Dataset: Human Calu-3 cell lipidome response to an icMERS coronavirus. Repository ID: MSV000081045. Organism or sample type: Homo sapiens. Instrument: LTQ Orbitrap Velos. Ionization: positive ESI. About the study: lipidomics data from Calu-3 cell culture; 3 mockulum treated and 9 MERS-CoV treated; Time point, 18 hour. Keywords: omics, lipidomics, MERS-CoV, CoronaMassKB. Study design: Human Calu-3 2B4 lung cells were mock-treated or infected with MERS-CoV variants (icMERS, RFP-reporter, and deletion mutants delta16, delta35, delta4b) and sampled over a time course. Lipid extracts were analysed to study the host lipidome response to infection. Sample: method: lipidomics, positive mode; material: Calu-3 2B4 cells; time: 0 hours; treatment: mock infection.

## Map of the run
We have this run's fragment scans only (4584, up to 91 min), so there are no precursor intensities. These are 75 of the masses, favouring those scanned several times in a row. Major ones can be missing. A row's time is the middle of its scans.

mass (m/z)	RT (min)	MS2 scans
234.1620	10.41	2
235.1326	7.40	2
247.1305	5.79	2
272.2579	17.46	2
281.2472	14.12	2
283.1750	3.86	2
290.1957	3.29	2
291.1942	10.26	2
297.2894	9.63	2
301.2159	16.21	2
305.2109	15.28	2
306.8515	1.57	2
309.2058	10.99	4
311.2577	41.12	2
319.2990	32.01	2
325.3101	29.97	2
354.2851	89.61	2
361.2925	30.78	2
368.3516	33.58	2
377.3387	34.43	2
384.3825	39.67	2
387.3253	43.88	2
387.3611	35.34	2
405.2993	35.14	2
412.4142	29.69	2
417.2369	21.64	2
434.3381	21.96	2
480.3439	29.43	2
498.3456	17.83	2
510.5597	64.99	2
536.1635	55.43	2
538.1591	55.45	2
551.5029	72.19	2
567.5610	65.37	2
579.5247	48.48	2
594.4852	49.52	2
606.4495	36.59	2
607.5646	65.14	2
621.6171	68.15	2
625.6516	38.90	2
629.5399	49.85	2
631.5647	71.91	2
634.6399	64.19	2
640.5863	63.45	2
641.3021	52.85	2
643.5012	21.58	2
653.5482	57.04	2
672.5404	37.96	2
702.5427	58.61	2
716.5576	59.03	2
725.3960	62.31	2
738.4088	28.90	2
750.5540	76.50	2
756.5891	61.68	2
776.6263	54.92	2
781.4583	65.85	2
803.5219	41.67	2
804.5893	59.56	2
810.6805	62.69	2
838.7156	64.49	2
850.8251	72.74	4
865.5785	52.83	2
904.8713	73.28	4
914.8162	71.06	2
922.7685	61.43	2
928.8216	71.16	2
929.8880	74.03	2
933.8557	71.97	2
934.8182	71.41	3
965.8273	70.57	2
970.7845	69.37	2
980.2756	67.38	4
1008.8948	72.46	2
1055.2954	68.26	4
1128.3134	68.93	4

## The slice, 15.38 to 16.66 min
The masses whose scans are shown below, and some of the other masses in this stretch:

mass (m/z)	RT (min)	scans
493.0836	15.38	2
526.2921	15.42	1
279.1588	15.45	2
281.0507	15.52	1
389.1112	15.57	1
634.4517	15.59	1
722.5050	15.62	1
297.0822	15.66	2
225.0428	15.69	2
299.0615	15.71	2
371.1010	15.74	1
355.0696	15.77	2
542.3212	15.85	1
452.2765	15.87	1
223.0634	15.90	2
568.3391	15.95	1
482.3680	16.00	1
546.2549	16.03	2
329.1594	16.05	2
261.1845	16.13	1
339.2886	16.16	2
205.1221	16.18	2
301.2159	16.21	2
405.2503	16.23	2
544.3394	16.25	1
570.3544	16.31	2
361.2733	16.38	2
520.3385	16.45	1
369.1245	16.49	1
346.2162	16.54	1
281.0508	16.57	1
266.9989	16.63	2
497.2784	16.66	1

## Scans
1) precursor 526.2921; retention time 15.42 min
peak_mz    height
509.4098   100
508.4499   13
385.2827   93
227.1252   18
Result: Best ion formula, uncertain: C27H45NO7P+. A better scan would help confirm this. Some main peaks are unassigned, so the spectrum may be mixed.

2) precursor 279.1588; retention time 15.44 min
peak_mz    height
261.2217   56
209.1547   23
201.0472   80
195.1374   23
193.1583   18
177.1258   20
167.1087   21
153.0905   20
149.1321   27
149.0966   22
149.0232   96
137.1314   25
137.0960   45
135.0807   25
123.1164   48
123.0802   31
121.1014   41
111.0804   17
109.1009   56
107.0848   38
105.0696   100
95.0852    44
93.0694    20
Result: C16H23O4+; most likely C16H22O4 as [M+H]+. No structure assigned. Likely class: Benzene and substituted derivatives. A better scan would help confirm this.
Fragment ions:
93.0694 C7H9+
95.0852 C7H11+
105.0696 C8H9+
107.0848 C8H11+
109.1009 C8H13+
111.0804 C7H11O+
121.1014 C9H13+
123.0802 C8H11O+
123.1164 C9H15+
135.0807 C9H11O+
137.0960 C9H13O+
149.0232 C8H5O3+
149.0966 C10H13O+
149.1321 C11H17+
153.0905 C9H13O2+
193.1583 C13H21O+ (loss of C3H2O3)
195.1374 C12H19O2+ (loss of C4H4O2)
Ranked candidates for C16H22O4 [M+H]+:
Dibutyl phthalate, CCCCOC(=O)c1ccccc1C(=O)OCCCC (0.07)
Octyl hydrogen phthalate, CCCCCCCCOC(=O)c1ccccc1C(=O)O (0.03)
Diisobutyl phthalate, CC(C)COC(=O)c1ccccc1C(=O)OCC(C)C (0.03)
none of these (0.87)

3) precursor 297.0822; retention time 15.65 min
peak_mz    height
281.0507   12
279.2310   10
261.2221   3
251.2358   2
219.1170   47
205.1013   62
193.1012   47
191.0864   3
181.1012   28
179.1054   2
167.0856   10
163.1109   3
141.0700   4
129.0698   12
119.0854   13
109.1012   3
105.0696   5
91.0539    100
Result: Fragments with one fitting formula: 91.0539 C7H7+. No confident formula. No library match.

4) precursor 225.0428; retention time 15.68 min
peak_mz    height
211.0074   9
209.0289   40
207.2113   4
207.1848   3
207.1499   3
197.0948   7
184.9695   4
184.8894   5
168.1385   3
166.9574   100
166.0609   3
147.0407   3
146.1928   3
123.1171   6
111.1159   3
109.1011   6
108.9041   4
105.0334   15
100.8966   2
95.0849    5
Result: No confident formula. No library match.

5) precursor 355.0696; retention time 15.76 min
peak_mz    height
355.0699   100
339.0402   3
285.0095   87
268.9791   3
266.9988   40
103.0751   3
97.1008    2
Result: Likely siloxane background ion.

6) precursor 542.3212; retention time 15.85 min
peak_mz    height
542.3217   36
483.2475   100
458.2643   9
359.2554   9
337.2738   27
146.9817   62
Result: C26H50NNaO7P+; most likely C26H50NO7P as [M+Na]+. No structure assigned. Likely class: Glycerophospholipids.
Fragment ions:
146.9817 C2H5NaO4P+
337.2738 C21H37O3+
359.2554 C21H36NaO3+
458.2643 C21H42NNaO6P+ (loss of C5H8O)
483.2475 C23H41NaO7P+ (loss of C3H9N)
542.3217 C26H50NNaO7P+ (precursor)

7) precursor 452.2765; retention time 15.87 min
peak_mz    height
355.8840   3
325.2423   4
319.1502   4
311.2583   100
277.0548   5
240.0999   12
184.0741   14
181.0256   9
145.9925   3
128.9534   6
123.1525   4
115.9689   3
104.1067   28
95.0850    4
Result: Composition C21H43NO7P+; not identified further. Likely class: Glycerophospholipids.
Fragment ions:
95.0850 C7H11+
104.1067 C5H14NO+
181.0256 C5H10O5P+
184.0741 C5H15NO4P+
240.0999 C8H19NO5P+
311.2583 C19H35O3+

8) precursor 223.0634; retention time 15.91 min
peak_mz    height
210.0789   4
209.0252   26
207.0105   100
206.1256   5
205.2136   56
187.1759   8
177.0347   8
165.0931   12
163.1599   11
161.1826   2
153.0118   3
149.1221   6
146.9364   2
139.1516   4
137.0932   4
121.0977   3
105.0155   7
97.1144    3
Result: Likely siloxane background ion. A better scan would help confirm this.

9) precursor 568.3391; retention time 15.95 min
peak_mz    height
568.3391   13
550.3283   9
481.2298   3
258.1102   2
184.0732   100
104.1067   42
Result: Lipid: LPC 22:6 (C30H50NO7P, [M+H]+).
Fragment ions:
104.1067 C5H14NO+
184.0732 C5H15NO4P+
550.3283 C30H49NO6P+ (loss of H2O)
568.3391 C30H51NO7P+ (precursor)

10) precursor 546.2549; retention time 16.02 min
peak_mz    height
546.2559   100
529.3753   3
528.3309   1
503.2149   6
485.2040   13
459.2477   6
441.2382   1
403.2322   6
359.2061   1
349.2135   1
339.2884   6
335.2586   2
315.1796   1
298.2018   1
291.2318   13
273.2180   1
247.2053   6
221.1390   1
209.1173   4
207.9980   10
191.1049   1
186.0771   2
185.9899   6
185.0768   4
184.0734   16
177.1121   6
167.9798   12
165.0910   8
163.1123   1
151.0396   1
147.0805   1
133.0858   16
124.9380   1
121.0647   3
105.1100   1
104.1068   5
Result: Fragments with one fitting formula: 133.0858 C6H13O3+, 121.0647 C8H9O+, 104.1068 C5H14NO+. No confident formula. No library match.

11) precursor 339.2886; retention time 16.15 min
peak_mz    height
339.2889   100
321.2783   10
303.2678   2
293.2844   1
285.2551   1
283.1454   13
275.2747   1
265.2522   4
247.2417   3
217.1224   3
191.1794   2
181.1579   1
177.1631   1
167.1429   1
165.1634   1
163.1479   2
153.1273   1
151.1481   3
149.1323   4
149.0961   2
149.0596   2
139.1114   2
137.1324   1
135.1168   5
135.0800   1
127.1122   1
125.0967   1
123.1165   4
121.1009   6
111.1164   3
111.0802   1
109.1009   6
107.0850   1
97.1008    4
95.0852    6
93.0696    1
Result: Composition C21H39O3+; not identified further.
Fragment ions:
93.0696 C7H9+
95.0852 C7H11+
97.1008 C7H13+
107.0850 C8H11+
109.1009 C8H13+
111.0802 C7H11O+
111.1164 C8H15+
121.1009 C9H13+
123.1165 C9H15+
125.0967 C8H13O+
127.1122 C8H15O+
135.0800 C9H11O+
135.1168 C10H15+
137.1324 C10H17+
139.1114 C9H15O+
149.0961 C10H13O+
149.1323 C11H17+
151.1481 C11H19+
153.1273 C10H17O+
163.1479 C12H19+
165.1634 C12H21+
167.1429 C11H19O+
177.1631 C13H21+
181.1579 C12H21O+
191.1794 C14H23+
247.2417 C18H31+ (loss of C3H8O3)
265.2522 C18H33O+ (loss of C3H6O2)
293.2844 C20H37O+ (loss of CH2O2)
303.2678 C21H35O+ (loss of 2 H2O)
321.2783 C21H37O2+ (loss of H2O)
339.2889 C21H39O3+ (precursor)

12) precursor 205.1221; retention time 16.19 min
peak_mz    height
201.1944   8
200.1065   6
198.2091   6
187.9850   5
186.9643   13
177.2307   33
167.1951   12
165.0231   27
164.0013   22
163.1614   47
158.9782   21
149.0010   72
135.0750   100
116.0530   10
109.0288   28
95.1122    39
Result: Composition C13H17O2+; not identified further. A better scan would help confirm this. Some main peaks are unassigned, so the spectrum may be mixed.

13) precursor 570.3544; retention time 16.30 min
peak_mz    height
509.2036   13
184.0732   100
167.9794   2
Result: C30H53NO7P+; most likely C30H52NO7P as [M+H]+. No structure assigned. Likely class: Glycerophospholipids.
Fragment ions:
184.0732 C5H15NO4P+

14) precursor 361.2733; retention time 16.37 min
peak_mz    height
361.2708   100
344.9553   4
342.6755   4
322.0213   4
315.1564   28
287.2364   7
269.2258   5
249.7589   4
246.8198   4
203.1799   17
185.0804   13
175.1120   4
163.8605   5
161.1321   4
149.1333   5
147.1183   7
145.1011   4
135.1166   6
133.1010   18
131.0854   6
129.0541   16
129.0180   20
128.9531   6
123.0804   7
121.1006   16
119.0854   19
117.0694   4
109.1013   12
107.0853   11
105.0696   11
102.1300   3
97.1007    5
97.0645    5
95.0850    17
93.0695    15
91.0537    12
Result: Fragments with one fitting formula: 161.1321 C12H17+, 145.1011 C11H13+, 135.1166 C10H15+, 133.1010 C10H13+, 131.0854 C10H11+, 123.0804 C8H11O+, 121.1006 C9H13+, 119.0854 C9H11+, 117.0694 C9H9+, 109.1013 C8H13+, 107.0853 C8H11+, 105.0696 C8H9+, 97.1007 C7H13+, 97.0645 C6H9O+, 95.0850 C7H11+, 93.0695 C7H9+, 91.0537 C7H7+. No confident formula. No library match.

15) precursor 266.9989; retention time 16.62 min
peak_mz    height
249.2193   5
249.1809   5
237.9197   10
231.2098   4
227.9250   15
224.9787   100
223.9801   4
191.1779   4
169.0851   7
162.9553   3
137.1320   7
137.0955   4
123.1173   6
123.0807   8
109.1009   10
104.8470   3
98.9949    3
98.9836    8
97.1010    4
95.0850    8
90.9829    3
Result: No confident formula. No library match.

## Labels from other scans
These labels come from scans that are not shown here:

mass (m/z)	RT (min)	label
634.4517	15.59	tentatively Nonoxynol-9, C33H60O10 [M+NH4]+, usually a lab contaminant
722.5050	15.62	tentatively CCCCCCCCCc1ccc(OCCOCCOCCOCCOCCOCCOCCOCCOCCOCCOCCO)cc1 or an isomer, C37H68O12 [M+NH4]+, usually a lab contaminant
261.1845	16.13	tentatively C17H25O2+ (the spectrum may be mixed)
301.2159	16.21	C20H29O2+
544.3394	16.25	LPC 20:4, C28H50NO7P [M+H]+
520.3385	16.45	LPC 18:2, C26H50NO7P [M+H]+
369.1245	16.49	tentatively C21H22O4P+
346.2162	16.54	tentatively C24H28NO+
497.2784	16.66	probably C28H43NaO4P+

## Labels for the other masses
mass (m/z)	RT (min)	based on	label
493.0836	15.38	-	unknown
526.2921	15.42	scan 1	tentatively C27H45NO7P+ (the spectrum may be mixed)
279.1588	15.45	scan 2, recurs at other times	probably C16H22O4 [M+H]+ (perhaps background, or a peak's tail)
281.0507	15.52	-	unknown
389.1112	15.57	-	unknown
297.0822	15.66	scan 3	unknown
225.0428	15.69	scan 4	unknown
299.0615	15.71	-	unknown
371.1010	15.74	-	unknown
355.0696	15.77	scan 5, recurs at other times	probably a siloxane background ion (perhaps background, or a peak's tail)
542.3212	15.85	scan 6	probably C26H50NO7P [M+Na]+
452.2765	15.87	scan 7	C21H43NO7P+
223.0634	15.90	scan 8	probably a siloxane background ion
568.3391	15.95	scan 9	LPC 22:6, C30H50NO7P [M+H]+
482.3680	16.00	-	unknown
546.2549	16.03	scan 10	unknown
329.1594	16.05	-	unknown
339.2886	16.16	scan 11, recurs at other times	C21H39O3+ (perhaps background, or a peak's tail)
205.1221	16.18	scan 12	probably C13H17O2+ (the spectrum may be mixed)
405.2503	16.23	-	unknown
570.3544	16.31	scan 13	probably C30H52NO7P [M+H]+
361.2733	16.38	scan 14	unknown
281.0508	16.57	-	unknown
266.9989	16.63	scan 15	unknown